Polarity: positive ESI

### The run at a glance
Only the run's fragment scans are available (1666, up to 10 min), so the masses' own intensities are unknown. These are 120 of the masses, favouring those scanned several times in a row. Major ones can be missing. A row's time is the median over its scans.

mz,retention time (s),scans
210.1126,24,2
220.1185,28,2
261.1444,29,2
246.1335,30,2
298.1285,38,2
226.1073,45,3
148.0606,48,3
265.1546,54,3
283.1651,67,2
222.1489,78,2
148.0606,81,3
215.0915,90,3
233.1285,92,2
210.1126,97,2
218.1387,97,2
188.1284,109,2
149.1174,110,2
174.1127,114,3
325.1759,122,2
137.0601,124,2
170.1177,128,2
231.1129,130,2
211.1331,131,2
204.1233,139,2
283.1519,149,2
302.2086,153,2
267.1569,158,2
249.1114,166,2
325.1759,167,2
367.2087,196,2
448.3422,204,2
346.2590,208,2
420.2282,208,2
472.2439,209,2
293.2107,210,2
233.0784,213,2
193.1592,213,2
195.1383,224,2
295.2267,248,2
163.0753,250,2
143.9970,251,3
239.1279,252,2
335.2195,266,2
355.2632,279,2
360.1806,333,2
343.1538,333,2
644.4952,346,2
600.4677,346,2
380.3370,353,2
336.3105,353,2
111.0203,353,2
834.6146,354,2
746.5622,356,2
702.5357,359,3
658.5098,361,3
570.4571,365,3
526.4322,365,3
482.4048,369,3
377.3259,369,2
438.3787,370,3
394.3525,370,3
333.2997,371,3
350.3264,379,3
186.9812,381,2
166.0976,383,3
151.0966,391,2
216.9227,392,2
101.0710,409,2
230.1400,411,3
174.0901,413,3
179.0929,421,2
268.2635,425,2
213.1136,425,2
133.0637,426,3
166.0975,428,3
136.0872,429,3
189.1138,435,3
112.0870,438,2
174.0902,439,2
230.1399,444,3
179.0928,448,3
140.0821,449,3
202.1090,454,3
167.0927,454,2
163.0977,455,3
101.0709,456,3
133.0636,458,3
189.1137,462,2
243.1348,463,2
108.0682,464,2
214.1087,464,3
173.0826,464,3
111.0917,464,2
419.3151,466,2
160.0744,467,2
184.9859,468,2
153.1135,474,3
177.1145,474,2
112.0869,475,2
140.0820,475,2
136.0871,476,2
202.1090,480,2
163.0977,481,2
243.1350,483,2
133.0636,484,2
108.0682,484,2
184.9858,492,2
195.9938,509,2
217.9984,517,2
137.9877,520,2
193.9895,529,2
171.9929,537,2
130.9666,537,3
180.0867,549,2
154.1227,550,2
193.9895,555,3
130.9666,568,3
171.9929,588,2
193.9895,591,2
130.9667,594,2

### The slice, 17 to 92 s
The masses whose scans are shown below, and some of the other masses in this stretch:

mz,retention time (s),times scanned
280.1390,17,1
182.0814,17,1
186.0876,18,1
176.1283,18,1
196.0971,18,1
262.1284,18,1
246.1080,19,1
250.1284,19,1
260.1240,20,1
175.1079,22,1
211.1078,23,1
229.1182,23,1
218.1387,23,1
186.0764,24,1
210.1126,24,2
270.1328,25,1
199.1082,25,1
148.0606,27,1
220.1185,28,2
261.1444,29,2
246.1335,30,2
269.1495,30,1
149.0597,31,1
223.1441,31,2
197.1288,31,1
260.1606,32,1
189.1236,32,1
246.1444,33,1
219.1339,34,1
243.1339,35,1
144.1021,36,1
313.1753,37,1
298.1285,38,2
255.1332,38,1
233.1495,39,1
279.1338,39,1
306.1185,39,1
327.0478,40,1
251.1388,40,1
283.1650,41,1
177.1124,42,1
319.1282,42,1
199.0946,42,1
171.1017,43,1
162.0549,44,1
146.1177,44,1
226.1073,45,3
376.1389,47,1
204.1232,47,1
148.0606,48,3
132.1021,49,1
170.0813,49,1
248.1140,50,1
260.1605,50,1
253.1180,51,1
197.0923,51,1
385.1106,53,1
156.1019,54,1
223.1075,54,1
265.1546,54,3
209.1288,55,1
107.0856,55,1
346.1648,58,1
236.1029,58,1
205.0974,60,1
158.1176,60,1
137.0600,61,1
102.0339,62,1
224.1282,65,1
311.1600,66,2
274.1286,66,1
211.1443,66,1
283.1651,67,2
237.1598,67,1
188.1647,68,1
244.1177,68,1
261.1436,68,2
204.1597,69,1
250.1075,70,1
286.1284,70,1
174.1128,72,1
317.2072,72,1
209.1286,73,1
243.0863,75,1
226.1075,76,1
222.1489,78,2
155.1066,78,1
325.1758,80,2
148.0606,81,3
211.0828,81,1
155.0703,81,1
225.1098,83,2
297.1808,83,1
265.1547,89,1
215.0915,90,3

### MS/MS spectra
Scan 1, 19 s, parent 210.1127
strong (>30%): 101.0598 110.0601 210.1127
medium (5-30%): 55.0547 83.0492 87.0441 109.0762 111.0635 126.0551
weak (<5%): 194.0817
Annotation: Ion formula C11H16NO3+; adduct and structure open.
Peak assignments:
210.1127 = C11H16NO3+ (precursor)
194.0817 = C10H12NO3+ (loss of CH4)
126.0551 = C6H8NO2+ (loss of C5H8O)
110.0601 = C6H8NO+ (loss of C5H8O2)
101.0598 = C5H9O2+ (loss of C6H7NO)
87.0441 = C4H7O2+ (loss of C7H9NO)
83.0492 = C5H7O+ (loss of C6H9NO2)
55.0547 = C4H7+ (loss of C7H9NO3)
Ranked candidates for C11H15NO3 [M+H]+:
5-(4-methyl-2-oxo-1-pyridinyl)pentanoic acid, Cc1ccn(CCCCC(=O)O)c(=O)c1, p=6%
5-(3-methyl-2-oxo-1-pyridinyl)pentanoic acid, Cc1cccn(CCCCC(=O)O)c1=O, p=4%
other, p=90%

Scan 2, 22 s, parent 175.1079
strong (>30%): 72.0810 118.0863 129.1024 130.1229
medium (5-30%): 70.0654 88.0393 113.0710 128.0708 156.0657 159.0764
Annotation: Level 3: C7H14N2O3 | [M+H]+ | Gly-Val or isomer | C(=O)(CN)NC(C(=O)O)C(C)C.
Peak assignments:
159.0764 = C6H11N2O3+ (loss of CH4)
129.1024 = C6H13N2O+ (loss of CH2O2)
128.0708 = C6H10NO2+ (loss of CH5NO)
118.0863 = C5H12NO2+ (loss of C2H3NO)
113.0710 = C5H9N2O+ (loss of C2H6O2)
72.0810 = C4H10N+ (loss of C3H5NO3)
70.0654 = C4H8N+ (loss of C3H7NO3)

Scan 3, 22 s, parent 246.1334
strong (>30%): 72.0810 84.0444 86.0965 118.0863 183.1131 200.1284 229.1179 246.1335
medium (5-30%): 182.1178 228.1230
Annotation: Ion formula C11H20NO5+; adduct and structure open.
Peak assignments:
246.1335 = C11H20NO5+ (precursor)
228.1230 = C11H18NO4+ (loss of H2O)
200.1284 = C10H18NO3+ (loss of CH2O2)
182.1178 = C10H16NO2+ (loss of CH2O2 + H2O)
118.0863 = C5H12NO2+ (loss of C6H8O3)
86.0965 = C5H12N+ (loss of C6H8O5)
84.0444 = C4H6NO+ (loss of C7H14O4)
72.0810 = C4H10N+ (loss of C7H10O5)

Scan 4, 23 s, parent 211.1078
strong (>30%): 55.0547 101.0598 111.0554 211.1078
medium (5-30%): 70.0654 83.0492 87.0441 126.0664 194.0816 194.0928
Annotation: Ion formula C10H15N2O3+; adduct and structure open.
Peak assignments:
211.1078 = C10H15N2O3+ (precursor)
194.0816 = C10H12NO3+ (loss of NH3)
111.0554 = C5H7N2O+ (loss of C5H8O2)
101.0598 = C5H9O2+ (loss of C5H6N2O)
87.0441 = C4H7O2+ (loss of C6H8N2O)
83.0492 = C5H7O+ (loss of C5H8N2O2)
70.0654 = C4H8N+ (loss of C6H7NO3)
55.0547 = C4H7+ (loss of C6H8N2O3)

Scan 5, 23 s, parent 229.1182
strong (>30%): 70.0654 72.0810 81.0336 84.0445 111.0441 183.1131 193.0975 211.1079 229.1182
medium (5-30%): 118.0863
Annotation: Ion formula C10H17N2O4+; adduct and structure open.
Peak assignments:
229.1182 = C10H17N2O4+ (precursor)
211.1079 = C10H15N2O3+ (loss of H2O)
193.0975 = C10H13N2O2+ (loss of 2 H2O)
183.1131 = C9H15N2O2+ (loss of CH2O2)
118.0863 = C5H12NO2+ (loss of C5H5NO2)
111.0441 = C6H7O2+ (loss of C4H10N2O2)
84.0445 = C4H6NO+ (loss of C6H11NO3)
81.0336 = C5H5O+ (loss of C5H12N2O3)
72.0810 = C4H10N+ (loss of C6H7NO4)
70.0654 = C4H8N+ (loss of C6H9NO4)

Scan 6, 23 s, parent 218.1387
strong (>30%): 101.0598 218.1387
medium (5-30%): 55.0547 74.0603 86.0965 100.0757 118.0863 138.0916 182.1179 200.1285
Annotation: Ion formula C10H20NO4+; adduct and structure open.
Peak assignments:
218.1387 = C10H20NO4+ (precursor)
200.1285 = C10H18NO3+ (loss of H2O)
182.1179 = C10H16NO2+ (loss of 2 H2O)
138.0916 = C8H12NO+
118.0863 = C5H12NO2+ (loss of C5H8O2)
101.0598 = C5H9O2+ (loss of C5H11NO2)
100.0757 = C5H10NO+ (loss of C5H10O3)
86.0965 = C5H12N+ (loss of C5H8O4)
74.0603 = C3H8NO+ (loss of C7H12O3)
55.0547 = C4H7+ (loss of C6H13NO4)

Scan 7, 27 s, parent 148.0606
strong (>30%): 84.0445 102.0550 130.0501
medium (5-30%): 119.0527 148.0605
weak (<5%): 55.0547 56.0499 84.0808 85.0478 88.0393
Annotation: [M+H]+, C5H9NO4, NC(CCC(=O)O)C(=O)O, glutamic acid [level 2] No standard was run, so an isomer is possible.
Peak assignments:
148.0605 = C5H10NO4+ (precursor)
130.0501 = C5H8NO3+ (loss of H2O)
102.0550 = C4H8NO2+ (loss of CH2O2)
84.0445 = C4H6NO+ (loss of CH2O2 + H2O)
56.0499 = C3H6N+ (loss of C2H4O4)

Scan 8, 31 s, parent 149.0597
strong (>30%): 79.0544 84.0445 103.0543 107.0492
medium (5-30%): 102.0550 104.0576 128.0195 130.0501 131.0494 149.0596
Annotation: C9H9O2+; most likely C9H8O2 as [M+H]+. No structure assigned.
Peak assignments:
149.0596 = C9H9O2+ (precursor)
131.0494 = C9H7O+ (loss of H2O)
107.0492 = C7H7O+ (loss of C2H2O)
103.0543 = C8H7+ (loss of CH2O2)
79.0544 = C6H7+ (loss of C3H2O2)

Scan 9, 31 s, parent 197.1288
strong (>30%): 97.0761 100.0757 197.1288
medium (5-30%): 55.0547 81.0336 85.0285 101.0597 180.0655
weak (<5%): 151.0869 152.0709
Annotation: Tentative composition C10H17N2O2+.
Peak assignments:
197.1288 = C10H17N2O2+ (precursor)
152.0709 = C8H10NO2+ (loss of C2H7N)
151.0869 = C8H11N2O+ (loss of C2H6O)
101.0597 = C5H9O2+ (loss of C5H8N2)
100.0757 = C5H10NO+ (loss of C5H7NO)
97.0761 = C5H9N2+ (loss of C5H8O2)
85.0285 = C4H5O2+ (loss of C6H12N2)
81.0336 = C5H5O+ (loss of C5H12N2O)
55.0547 = C4H7+ (loss of C6H10N2O2)

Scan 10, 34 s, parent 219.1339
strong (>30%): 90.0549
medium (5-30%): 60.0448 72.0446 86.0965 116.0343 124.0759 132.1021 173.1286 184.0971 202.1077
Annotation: C9H19N2O4+; most likely C9H18N2O4 as [M+H]+. No structure assigned. Likely class: Carboxylic acids and derivatives.
Peak assignments:
202.1077 = C9H16NO4+ (loss of NH3)
184.0971 = C9H14NO3+ (loss of H2O + NH3)
173.1286 = C8H17N2O2+ (loss of CH2O2)
132.1021 = C6H14NO2+ (loss of C3H5NO2)
124.0759 = C7H10NO+
116.0343 = C4H6NO3+ (loss of C5H13NO)
90.0549 = C3H8NO2+ (loss of C6H11NO2)
86.0965 = C5H12N+ (loss of C4H7NO4)
72.0446 = C3H6NO+ (loss of C6H13NO3)
60.0448 = C2H6NO+ (loss of C7H13NO3)
Ranked candidates for C9H18N2O4 [M+H]+:
Pantothenamide, CC(C)(CO)C(O)C(=O)NCCC(N)=O, p=47%
CC(C)(CN)C(O)C(=O)NCCC(=O)O, p=4%
other, p=49%

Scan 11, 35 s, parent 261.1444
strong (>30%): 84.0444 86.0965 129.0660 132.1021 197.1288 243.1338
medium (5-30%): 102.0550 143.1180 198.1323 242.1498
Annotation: C11H21N2O5+; most likely C11H20N2O5 as [M+H]+. No structure assigned. Likely class: Carboxylic acids and derivatives.
Peak assignments:
243.1338 = C11H19N2O4+ (loss of H2O)
197.1288 = C10H17N2O2+ (loss of CH2O2 + H2O)
143.1180 = C7H15N2O+ (loss of C4H6O4)
132.1021 = C6H14NO2+ (loss of C5H7NO3)
129.0660 = C5H9N2O2+ (loss of C6H12O3)
102.0550 = C4H8NO2+ (loss of C7H13NO3)
86.0965 = C5H12N+ (loss of C6H9NO5)
84.0444 = C4H6NO+ (loss of C7H15NO4)
Ranked candidates for C11H20N2O5 [M+H]+:
glutamylisoleucine, CCC(C)C(NC(=O)C(N)CCC(=O)O)C(=O)O, p=43%
Glu-Leu, CC(C)CC(NC(=O)C(N)CCC(=O)O)C(=O)O, p=3%
gamma-Glu-Ile, CCC(C)C(NC(=O)CCC(N)C(=O)O)C(=O)O, p=3%
other, p=51%

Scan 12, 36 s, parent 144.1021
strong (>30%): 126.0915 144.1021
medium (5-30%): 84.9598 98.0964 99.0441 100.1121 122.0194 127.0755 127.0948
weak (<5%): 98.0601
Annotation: Ion formula C7H14NO2+; adduct and structure open.
Peak assignments:
144.1021 = C7H14NO2+ (precursor)
127.0755 = C7H11O2+ (loss of NH3)
126.0915 = C7H12NO+ (loss of H2O)
100.1121 = C6H14N+ (loss of CO2)
99.0441 = C5H7O2+ (loss of C2H7N)
98.0964 = C6H12N+ (loss of CH2O2)

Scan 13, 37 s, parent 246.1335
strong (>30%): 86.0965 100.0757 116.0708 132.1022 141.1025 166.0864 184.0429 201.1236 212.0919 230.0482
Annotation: C11H20NO5+; most likely C11H19NO5 as [M+H]+. No structure assigned. Likely class: Carboxylic acids and derivatives.
Peak assignments:
212.0919 = C10H14NO4+
166.0864 = C9H12NO2+
132.1022 = C6H14NO2+ (loss of C5H6O3)
116.0708 = C5H10NO2+ (loss of C6H10O3)
100.0757 = C5H10NO+ (loss of C6H10O4)
86.0965 = C5H12N+ (loss of C6H8O5)

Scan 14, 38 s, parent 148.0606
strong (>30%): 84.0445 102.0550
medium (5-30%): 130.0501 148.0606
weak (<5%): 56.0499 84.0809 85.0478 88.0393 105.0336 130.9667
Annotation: Putatively glutamic acid (C5H9NO4, [M+H]+): C(=O)(O)CCC(N)C(=O)O.
Peak assignments:
148.0606 = C5H10NO4+ (precursor)
130.0501 = C5H8NO3+ (loss of H2O)
102.0550 = C4H8NO2+ (loss of CH2O2)
84.0445 = C4H6NO+ (loss of CH2O2 + H2O)
56.0499 = C3H6N+ (loss of C2H4O4)

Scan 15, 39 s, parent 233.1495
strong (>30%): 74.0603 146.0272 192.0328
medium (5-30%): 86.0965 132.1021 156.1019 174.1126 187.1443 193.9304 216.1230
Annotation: C10H21N2O4+; most likely C10H20N2O4 as [M+H]+. No structure assigned.
Peak assignments:
216.1230 = C10H18NO4+ (loss of NH3)
187.1443 = C9H19N2O2+ (loss of CH2O2)
174.1126 = C8H16NO3+ (loss of C2H5NO)
156.1019 = C8H14NO2+ (loss of C2H7NO2)
132.1021 = C6H14NO2+ (loss of C4H7NO2)
86.0965 = C5H12N+ (loss of C5H9NO4)
74.0603 = C3H8NO+ (loss of C7H13NO3)

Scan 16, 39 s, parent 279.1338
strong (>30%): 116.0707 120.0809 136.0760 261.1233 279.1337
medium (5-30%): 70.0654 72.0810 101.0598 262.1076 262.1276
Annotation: C14H19N2O4+; most likely C14H18N2O4 as [M+H]+. No structure assigned. Likely class: Carboxylic acids and derivatives.
Peak assignments:
279.1337 = C14H19N2O4+ (precursor)
262.1076 = C14H16NO4+ (loss of NH3)
261.1233 = C14H17N2O3+ (loss of H2O)
136.0760 = C8H10NO+ (loss of C6H9NO3)
120.0809 = C8H10N+ (loss of C6H9NO4)
116.0707 = C5H10NO2+ (loss of C9H9NO2)
101.0598 = C5H9O2+ (loss of C9H10N2O2)
72.0810 = C4H10N+
70.0654 = C4H8N+

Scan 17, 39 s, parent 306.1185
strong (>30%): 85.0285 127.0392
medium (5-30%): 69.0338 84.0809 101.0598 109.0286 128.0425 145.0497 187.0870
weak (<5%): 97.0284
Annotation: Ion formula C12H20NO8+; adduct and structure open. Likely class: Organooxygen compounds.
Peak assignments:
145.0497 = C6H9O4+ (loss of C6H11NO4)
127.0392 = C6H7O3+ (loss of C6H13NO5)
109.0286 = C6H5O2+ (loss of C6H15NO6)
101.0598 = C5H9O2+
97.0284 = C5H5O2+
85.0285 = C4H5O2+
69.0338 = C4H5O+

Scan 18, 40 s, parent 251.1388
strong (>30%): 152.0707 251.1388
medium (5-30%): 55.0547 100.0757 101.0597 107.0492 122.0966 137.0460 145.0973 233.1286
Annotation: Ion formula C13H19N2O3+; adduct and structure open.
Peak assignments:
251.1388 = C13H19N2O3+ (precursor)
233.1286 = C13H17N2O2+ (loss of H2O)
152.0707 = C8H10NO2+ (loss of C5H9NO)
145.0973 = C6H13N2O2+ (loss of C7H6O)
122.0966 = C8H12N+ (loss of C5H7NO3)
107.0492 = C7H7O+ (loss of C6H12N2O2)
101.0597 = C5H9O2+ (loss of C8H10N2O)
100.0757 = C5H10NO+ (loss of C8H9NO2)
55.0547 = C4H7+ (loss of C9H12N2O3)

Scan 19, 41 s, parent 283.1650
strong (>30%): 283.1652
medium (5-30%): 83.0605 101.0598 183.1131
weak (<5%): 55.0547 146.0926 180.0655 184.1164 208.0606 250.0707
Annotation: Tentative composition C14H23N2O4+.
Peak assignments:
283.1652 = C14H23N2O4+ (precursor)
183.1131 = C9H15N2O2+ (loss of C5H8O2)
180.0655 = C9H10NO3+ (loss of C5H13NO)
101.0598 = C5H9O2+ (loss of C9H14N2O2)
83.0605 = C4H7N2+
55.0547 = C4H7+

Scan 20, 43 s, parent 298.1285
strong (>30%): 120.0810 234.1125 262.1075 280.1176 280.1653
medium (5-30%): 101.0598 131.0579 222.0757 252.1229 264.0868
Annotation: C14H20NO6+; most likely C14H19NO6 as [M+H]+. No structure assigned.
Peak assignments:
280.1176 = C14H18NO5+ (loss of H2O)
264.0868 = C13H14NO5+
262.1075 = C14H16NO4+ (loss of 2 H2O)
252.1229 = C13H18NO4+ (loss of CH2O2)
234.1125 = C13H16NO3+ (loss of CH2O2 + H2O)
222.0757 = C11H12NO4+ (loss of C3H8O2)
120.0810 = C8H10N+ (loss of C6H10O6)
101.0598 = C5H9O2+ (loss of C9H11NO4)
Ranked candidates for C14H19NO6 [M+H]+:
O=C(O)C(Cc1ccccc1)NCC1(O)OCC(O)C1O, p=8%
O=C(O)C(Cc1ccccc1)NCC(=O)C(O)C(O)CO, p=6%
other, p=86%

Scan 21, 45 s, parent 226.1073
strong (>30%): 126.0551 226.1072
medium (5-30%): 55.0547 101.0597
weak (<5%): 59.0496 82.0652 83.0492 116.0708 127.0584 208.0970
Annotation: C11H16NO4+; most likely C11H15NO4 as [M+H]+. No structure assigned.
Peak assignments:
226.1072 = C11H16NO4+ (precursor)
208.0970 = C11H14NO3+ (loss of H2O)
126.0551 = C6H8NO2+ (loss of C5H8O2)
116.0708 = C5H10NO2+ (loss of C6H6O2)
101.0597 = C5H9O2+ (loss of C6H7NO2)
83.0492 = C5H7O+ (loss of C6H9NO3)
82.0652 = C5H8N+ (loss of C6H8O4)
59.0496 = C3H7O+ (loss of C8H9NO3)
55.0547 = C4H7+ (loss of C7H9NO4)
Ranked candidates for C11H15NO4 [M+H]+:
5-(3-hydroxy-2-methyl-4-oxo-1-pyridinyl)pentanoic acid, Cc1c(O)c(=O)ccn1CCCCC(=O)O, p=17%
Cc1cc(O)cc(=O)n1CCCCC(=O)O (in silico), p=6%
other, p=77%

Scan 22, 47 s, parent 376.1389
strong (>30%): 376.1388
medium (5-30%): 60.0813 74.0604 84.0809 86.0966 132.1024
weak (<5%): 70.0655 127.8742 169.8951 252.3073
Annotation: By mass alone: 132.1024 C6H14NO2+, 86.0966 C5H12N+, 84.0809 C5H10N+, 74.0604 C3H8NO+, 70.0655 C4H8N+, 60.0813 C3H10N+.

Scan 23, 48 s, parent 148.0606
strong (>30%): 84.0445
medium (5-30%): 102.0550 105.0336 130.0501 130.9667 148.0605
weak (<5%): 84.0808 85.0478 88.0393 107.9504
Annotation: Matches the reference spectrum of glutamic acid. Formula C5H9NO4, ion [M+H]+, structure NC(CCC(=O)O)C(=O)O.
Peak assignments:
148.0605 = C5H10NO4+ (precursor)
130.0501 = C5H8NO3+ (loss of H2O)
102.0550 = C4H8NO2+ (loss of CH2O2)
84.0445 = C4H6NO+ (loss of CH2O2 + H2O)

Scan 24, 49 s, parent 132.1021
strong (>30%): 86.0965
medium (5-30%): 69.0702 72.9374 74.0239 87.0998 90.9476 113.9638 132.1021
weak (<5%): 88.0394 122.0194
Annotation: C6H14NO2+; most likely C6H13NO2 as [M+H]+. No structure assigned.
Peak assignments:
132.1021 = C6H14NO2+ (precursor)
86.0965 = C5H12N+ (loss of CH2O2)
74.0239 = C2H4NO2+ (loss of C4H10)
69.0702 = C5H9+ (loss of CH5NO2)
Ranked candidates for C6H13NO2 [M+H]+:
Leucine, CC(C)CC(N)C(=O)O, p=11%
Isoleucine, CCC(C)C(N)C(=O)O, p=11%
Norleucine, CCCCC(N)C(=O)O, p=5%
other, p=73%

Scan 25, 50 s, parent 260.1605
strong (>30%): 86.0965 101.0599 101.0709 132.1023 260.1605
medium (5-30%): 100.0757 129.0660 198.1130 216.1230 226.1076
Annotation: C11H22N3O4+; most likely C11H21N3O4 as [M+H]+. No structure assigned.
Peak assignments:
260.1605 = C11H22N3O4+ (precursor)
216.1230 = C10H18NO4+ (loss of CH4N2)
198.1130 = C10H16NO3+ (loss of CH6N2O)
132.1023 = C6H14NO2+ (loss of C5H8N2O2)
129.0660 = C5H9N2O2+ (loss of C6H13NO2)
101.0709 = C4H9N2O+ (loss of C7H13NO3)
101.0599 = C5H9O2+ (loss of C6H13N3O2)
100.0757 = C5H10NO+ (loss of C6H12N2O3)
86.0965 = C5H12N+ (loss of C6H10N2O4)

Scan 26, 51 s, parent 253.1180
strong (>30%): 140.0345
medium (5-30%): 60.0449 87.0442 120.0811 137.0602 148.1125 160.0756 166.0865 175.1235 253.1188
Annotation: C12H17N2O4+; most likely C12H16N2O4 as [M+H]+. No structure assigned. Likely class: Carboxylic acids and derivatives.
Peak assignments:
253.1188 = C12H17N2O4+ (precursor)
175.1235 = C11H15N2+ (loss of CH2O4)
166.0865 = C9H12NO2+ (loss of C3H5NO2)
160.0756 = C10H10NO+ (loss of C2H7NO3)
148.1125 = C10H14N+ (loss of C2H3NO4)
140.0345 = C6H6NO3+ (loss of C6H11NO)
137.0602 = C8H9O2+ (loss of C4H8N2O2)
120.0811 = C8H10N+ (loss of C4H7NO4)
87.0442 = C4H7O2+ (loss of C8H10N2O2)
60.0449 = C2H6NO+ (loss of C10H11NO3)

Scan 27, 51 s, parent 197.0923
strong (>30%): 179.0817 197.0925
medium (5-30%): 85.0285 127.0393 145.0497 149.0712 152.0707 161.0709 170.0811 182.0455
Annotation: Ion C9H13N2O3+; neutral C9H12N2O3, RDBE 5; structure open.
Peak assignments:
197.0925 = C9H13N2O3+ (precursor)
179.0817 = C9H11N2O2+ (loss of H2O)
170.0811 = C8H12NO3+ (loss of HCN)
161.0709 = C9H9N2O+ (loss of 2 H2O)
152.0707 = C8H10NO2+ (loss of CH3NO)
149.0712 = C8H9N2O+ (loss of CH4O2)
127.0393 = C6H7O3+ (loss of C3H6N2)
85.0285 = C4H5O2+ (loss of C5H8N2O)

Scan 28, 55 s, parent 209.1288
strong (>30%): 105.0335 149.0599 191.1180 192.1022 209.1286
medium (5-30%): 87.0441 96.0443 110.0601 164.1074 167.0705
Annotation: Tentative composition C11H17N2O2+.
Peak assignments:
209.1286 = C11H17N2O2+ (precursor)
192.1022 = C11H14NO2+ (loss of NH3)
191.1180 = C11H15N2O+ (loss of H2O)
164.1074 = C10H14NO+ (loss of CH3NO)
149.0599 = C9H9O2+ (loss of C2H8N2)
110.0601 = C6H8NO+ (loss of C5H9NO)
105.0335 = C7H5O+ (loss of C4H12N2O)
96.0443 = C5H6NO+ (loss of C6H11NO)
87.0441 = C4H7O2+ (loss of C7H10N2)

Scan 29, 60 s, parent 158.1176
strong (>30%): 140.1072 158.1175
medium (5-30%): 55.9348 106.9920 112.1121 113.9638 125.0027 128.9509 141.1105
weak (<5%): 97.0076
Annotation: Ion formula C8H16NO2+; adduct and structure open.
Peak assignments:
158.1175 = C8H16NO2+ (precursor)
140.1072 = C8H14NO+ (loss of H2O)
112.1121 = C7H14N+ (loss of CH2O2)

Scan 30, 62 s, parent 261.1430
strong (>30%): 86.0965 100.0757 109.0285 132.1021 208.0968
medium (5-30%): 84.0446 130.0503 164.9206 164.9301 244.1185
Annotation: Tentatively gamma-Glutamylleucine, CC(C)CC(NC(=O)CCC(N)C(=O)O)C(=O)O or a related isomer (C11H20N2O5, [M+H]+). Likely class: Carboxylic acids and derivatives.
Peak assignments:
244.1185 = C11H18NO5+ (loss of NH3)
208.0968 = C11H14NO3+ (loss of 2 H2O + NH3)
132.1021 = C6H14NO2+ (loss of C5H7NO3)
130.0503 = C5H8NO3+ (loss of C6H13NO2)
109.0285 = C6H5O2+
100.0757 = C5H10NO+ (loss of C6H11NO4)
86.0965 = C5H12N+ (loss of C6H9NO5)
84.0446 = C4H6NO+ (loss of C7H15NO4)
Ranked candidates for C11H20N2O5 [M+H]+:
gamma-Glutamylleucine, CC(C)CC(NC(=O)CCC(N)C(=O)O)C(=O)O, p=25%
gamma-Glu-Ile, CCC(C)C(NC(=O)CCC(N)C(=O)O)C(=O)O, p=7%
other, p=68%

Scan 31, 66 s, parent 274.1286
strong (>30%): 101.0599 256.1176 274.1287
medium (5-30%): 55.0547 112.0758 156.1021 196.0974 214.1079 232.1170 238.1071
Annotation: Ion formula C12H20NO6+; adduct and structure open.
Peak assignments:
274.1287 = C12H20NO6+ (precursor)
256.1176 = C12H18NO5+ (loss of H2O)
238.1071 = C12H16NO4+ (loss of 2 H2O)
214.1079 = C10H16NO4+ (loss of C2H4O2)
196.0974 = C10H14NO3+ (loss of C2H6O3)
156.1021 = C8H14NO2+ (loss of C4H6O4)
112.0758 = C6H10NO+ (loss of C6H10O5)
101.0599 = C5H9O2+ (loss of C7H11NO4)
55.0547 = C4H7+

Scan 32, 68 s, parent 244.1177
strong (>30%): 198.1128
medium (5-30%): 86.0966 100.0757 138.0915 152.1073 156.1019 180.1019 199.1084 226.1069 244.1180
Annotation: Elutes with scan 30, and together they fit one molecule, C11H20N2O5, as [M+H]+ there and [M+H-NH3]+ here. So this ion is probably C11H18NO5+.
Peak assignments:
244.1180 = C11H18NO5+ (precursor)
226.1069 = C11H16NO4+ (loss of H2O)
198.1128 = C10H16NO3+ (loss of CH2O2)
180.1019 = C10H14NO2+ (loss of CH2O2 + H2O)
156.1019 = C8H14NO2+ (loss of C3H4O3)
152.1073 = C9H14NO+ (loss of C2H4O4)
138.0915 = C8H12NO+ (loss of C3H6O4)
100.0757 = C5H10NO+ (loss of C6H8O4)
86.0966 = C5H12N+ (loss of C6H6O5)
Ranked candidates for C11H17NO5 [M+H]+:
CC(C)C(NC(=O)CC=CCC(=O)O)C(=O)O (in silico), p=11%
other, p=89%

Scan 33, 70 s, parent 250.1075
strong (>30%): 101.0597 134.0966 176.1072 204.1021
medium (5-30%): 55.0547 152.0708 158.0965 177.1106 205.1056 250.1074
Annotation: Ion formula C13H16NO4+; adduct and structure open.
Peak assignments:
250.1074 = C13H16NO4+ (precursor)
204.1021 = C12H14NO2+ (loss of CH2O2)
176.1072 = C11H14NO+ (loss of C2H2O3)
158.0965 = C11H12N+ (loss of C2H4O4)
152.0708 = C8H10NO2+ (loss of C5H6O2)
134.0966 = C9H12N+ (loss of C4H4O4)
101.0597 = C5H9O2+ (loss of C8H7NO2)
55.0547 = C4H7+ (loss of C9H9NO4)

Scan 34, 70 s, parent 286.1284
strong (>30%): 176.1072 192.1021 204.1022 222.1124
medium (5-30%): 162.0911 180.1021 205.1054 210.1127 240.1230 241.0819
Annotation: C13H20NO6+; most likely C13H19NO6 as [M+H]+. No structure assigned.
Peak assignments:
240.1230 = C12H18NO4+ (loss of CH2O2)
222.1124 = C12H16NO3+ (loss of CH2O2 + H2O)
210.1127 = C11H16NO3+ (loss of C2H4O3)
204.1022 = C12H14NO2+
192.1021 = C11H14NO2+ (loss of C2H6O4)
180.1021 = C10H14NO2+ (loss of C3H6O4)
176.1072 = C11H14NO+ (loss of C2H6O5)
162.0911 = C10H12NO+ (loss of C3H8O5)

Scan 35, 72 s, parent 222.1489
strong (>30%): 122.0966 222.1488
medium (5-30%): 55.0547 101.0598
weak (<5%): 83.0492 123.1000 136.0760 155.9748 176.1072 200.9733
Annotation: Ion formula C13H20NO2+; adduct and structure open.
Peak assignments:
222.1488 = C13H20NO2+ (precursor)
176.1072 = C11H14NO+ (loss of C2H6O)
136.0760 = C8H10NO+ (loss of C5H10O)
122.0966 = C8H12N+ (loss of C5H8O2)
101.0598 = C5H9O2+ (loss of C8H11N)
83.0492 = C5H7O+ (loss of C8H13NO)
55.0547 = C4H7+ (loss of C9H13NO2)

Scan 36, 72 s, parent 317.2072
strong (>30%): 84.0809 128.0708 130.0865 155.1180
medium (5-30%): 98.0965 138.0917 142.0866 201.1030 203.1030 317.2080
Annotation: C15H29N2O5+; most likely C15H28N2O5 as [M+H]+. No structure assigned.
Peak assignments:
317.2080 = C15H29N2O5+ (precursor)
203.1030 = C8H15N2O4+ (loss of C7H14O)
201.1030 = C12H13N2O+
155.1180 = C8H15N2O+ (loss of C7H14O4)
142.0866 = C7H12NO2+ (loss of C8H17NO3)
138.0917 = C8H12NO+ (loss of C7H17NO4)
130.0865 = C6H12NO2+ (loss of C9H17NO3)
128.0708 = C6H10NO2+ (loss of C9H19NO3)
98.0965 = C6H12N+
84.0809 = C5H10N+

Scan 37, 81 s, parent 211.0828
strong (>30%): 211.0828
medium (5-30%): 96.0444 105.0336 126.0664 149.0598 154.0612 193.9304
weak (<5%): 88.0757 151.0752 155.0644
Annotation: C8H11N4O3+; most likely C8H10N4O3 as [M+H]+. No structure assigned.
Peak assignments:
211.0828 = C8H11N4O3+ (precursor)
154.0612 = C6H8N3O2+ (loss of C2H3NO)
126.0664 = C5H8N3O+ (loss of C3H3NO2)
96.0444 = C5H6NO+ (loss of C3H5N3O2)
Ranked candidates for C8H10N4O3 [M+H]+:
1,3,7-trimethyluric acid, Cn1c(=O)c2c(nc(O)n2C)n(C)c1=O, p=41%
1,7,9-trimethyl-3H-purine-2,6,8-trione, Cn1c(=O)[nH]c2c(c1=O)n(C)c(=O)n2C, p=12%
1,3,9-trimethyluric acid, Cn1c(=O)c2[nH]c(=O)n(C)c2n(C)c1=O, p=10%
other, p=37%

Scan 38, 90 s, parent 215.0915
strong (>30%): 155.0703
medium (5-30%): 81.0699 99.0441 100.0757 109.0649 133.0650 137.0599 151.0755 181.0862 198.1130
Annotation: C10H15O5+; most likely C10H14O5 as [M+H]+. No structure assigned.
Peak assignments:
155.0703 = C8H11O3+ (loss of C2H4O2)
151.0755 = C9H11O2+ (loss of CH2O2 + H2O)
137.0599 = C8H9O2+ (loss of C2H6O3)
133.0650 = C9H9O+
109.0649 = C7H9O+ (loss of C3H6O4)
99.0441 = C5H7O2+ (loss of C5H8O3)
81.0699 = C6H9+ (loss of C4H6O5)

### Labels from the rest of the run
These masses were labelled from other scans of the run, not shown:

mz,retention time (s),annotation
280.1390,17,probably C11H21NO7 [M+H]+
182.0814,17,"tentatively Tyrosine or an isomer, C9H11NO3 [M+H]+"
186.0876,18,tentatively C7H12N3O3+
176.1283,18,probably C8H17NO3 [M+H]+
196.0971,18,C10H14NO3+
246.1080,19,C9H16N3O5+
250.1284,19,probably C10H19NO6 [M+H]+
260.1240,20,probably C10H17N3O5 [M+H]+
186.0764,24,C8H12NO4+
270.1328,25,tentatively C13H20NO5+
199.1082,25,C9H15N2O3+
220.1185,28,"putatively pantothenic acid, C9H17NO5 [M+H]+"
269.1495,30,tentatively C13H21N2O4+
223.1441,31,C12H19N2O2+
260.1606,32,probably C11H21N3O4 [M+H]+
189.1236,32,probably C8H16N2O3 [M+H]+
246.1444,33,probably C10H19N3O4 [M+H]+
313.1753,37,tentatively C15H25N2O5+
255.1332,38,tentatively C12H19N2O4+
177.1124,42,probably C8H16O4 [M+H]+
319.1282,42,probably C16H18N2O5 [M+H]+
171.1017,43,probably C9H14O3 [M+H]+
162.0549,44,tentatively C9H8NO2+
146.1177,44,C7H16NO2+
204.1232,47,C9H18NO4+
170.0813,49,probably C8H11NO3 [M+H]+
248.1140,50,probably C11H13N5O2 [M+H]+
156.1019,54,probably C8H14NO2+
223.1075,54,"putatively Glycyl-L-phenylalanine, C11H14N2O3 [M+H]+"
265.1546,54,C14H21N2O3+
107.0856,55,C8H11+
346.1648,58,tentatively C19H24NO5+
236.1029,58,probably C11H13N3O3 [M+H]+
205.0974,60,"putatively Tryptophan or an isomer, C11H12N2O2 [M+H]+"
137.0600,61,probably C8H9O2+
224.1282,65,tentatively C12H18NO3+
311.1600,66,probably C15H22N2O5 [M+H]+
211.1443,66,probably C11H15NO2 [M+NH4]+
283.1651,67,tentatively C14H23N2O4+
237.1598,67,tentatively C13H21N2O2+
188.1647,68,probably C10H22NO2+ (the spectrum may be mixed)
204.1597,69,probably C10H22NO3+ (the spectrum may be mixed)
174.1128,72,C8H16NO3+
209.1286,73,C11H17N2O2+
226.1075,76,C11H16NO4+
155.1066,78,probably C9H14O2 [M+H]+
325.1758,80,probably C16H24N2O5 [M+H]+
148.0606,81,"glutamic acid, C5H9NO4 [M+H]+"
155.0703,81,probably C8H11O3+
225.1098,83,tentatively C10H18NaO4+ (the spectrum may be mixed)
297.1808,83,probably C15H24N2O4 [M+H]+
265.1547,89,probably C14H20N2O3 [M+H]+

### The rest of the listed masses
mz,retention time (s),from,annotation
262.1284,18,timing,probably [M+H-H2O]+ of the molecule that gives 280.1390 (C11H21NO7)
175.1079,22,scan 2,"tentatively Gly-Val or an isomer, C7H14N2O3 [M+H]+"
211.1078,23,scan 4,C10H15N2O3+
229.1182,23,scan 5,C10H17N2O4+
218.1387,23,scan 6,C10H20NO4+
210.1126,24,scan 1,C11H16NO3+
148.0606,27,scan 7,"putatively glutamic acid, C5H9NO4 [M+H]+"
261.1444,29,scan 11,probably C11H20N2O5 [M+H]+
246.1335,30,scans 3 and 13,probably C11H19NO5 [M+H]+
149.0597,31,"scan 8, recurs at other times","probably C9H8O2 [M+H]+ (perhaps background, or a peak's tail)"
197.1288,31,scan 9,tentatively C10H17N2O2+
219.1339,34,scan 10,probably C9H18N2O4 [M+H]+
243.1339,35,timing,probably [M+H-NH3]+ of the molecule that gives 260.1606 (C11H21N3O4)
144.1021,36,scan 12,C7H14NO2+
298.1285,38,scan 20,probably C14H19NO6 [M+H]+
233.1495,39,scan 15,probably C10H20N2O4 [M+H]+
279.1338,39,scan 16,probably C14H18N2O4 [M+H]+
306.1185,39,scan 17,C12H20NO8+
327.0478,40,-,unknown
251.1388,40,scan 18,C13H19N2O3+
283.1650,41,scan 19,tentatively C14H23N2O4+
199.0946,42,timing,probably [M+Na]+ of the molecule that gives 177.1124 (C8H16O4)
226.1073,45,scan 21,probably C11H15NO4 [M+H]+
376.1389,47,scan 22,unknown
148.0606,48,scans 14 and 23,"putatively glutamic acid, C5H9NO4 [M+H]+"
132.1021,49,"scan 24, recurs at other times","probably C6H13NO2 [M+H]+ (perhaps background, or a peak's tail)"
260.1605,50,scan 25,probably C11H21N3O4 [M+H]+
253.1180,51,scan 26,probably C12H16N2O4 [M+H]+
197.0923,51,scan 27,C9H13N2O3+
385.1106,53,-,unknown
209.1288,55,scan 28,tentatively C11H17N2O2+
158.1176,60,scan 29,C8H16NO2+
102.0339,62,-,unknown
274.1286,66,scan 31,C12H20NO6+
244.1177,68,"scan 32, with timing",probably [M+H-NH3]+ of the molecule that gives 261.1436 (tentatively gamma-Glutamylleucine or an isomer)
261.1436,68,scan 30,"tentatively gamma-Glutamylleucine or an isomer, C11H20N2O5 [M+H]+"
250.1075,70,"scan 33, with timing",probably [M+H-2H2O]+ of the molecule that gives 286.1284 (C13H19NO6)
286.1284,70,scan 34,probably C13H19NO6 [M+H]+
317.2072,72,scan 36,probably C15H28N2O5 [M+H]+
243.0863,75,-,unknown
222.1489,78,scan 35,C13H20NO2+
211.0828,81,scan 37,probably C8H10N4O3 [M+H]+
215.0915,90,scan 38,probably C10H14O5 [M+H]+

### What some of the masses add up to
- At 17 s, 2 masses probably come from one molecule, C11H21NO7: 280.1390 [M+H]+ and 262.1284 [M+H-H2O]+.
- At 32 s, 2 masses probably come from one molecule, C11H21N3O4: 260.1606 [M+H]+ and 243.1339 [M+H-NH3]+.
- At 42 s, 2 masses probably come from one molecule, C8H16O4: 177.1124 [M+H]+ and 199.0946 [M+Na]+.
- At 68 s, 2 masses probably come from one molecule, tentatively gamma-Glutamylleucine or an isomer (C11H20N2O5): 261.1436 [M+H]+ and 244.1177 [M+H-NH3]+.
- At 70 s, 2 masses probably come from one molecule, C13H19NO6: 286.1284 [M+H]+ and 250.1075 [M+H-2H2O]+.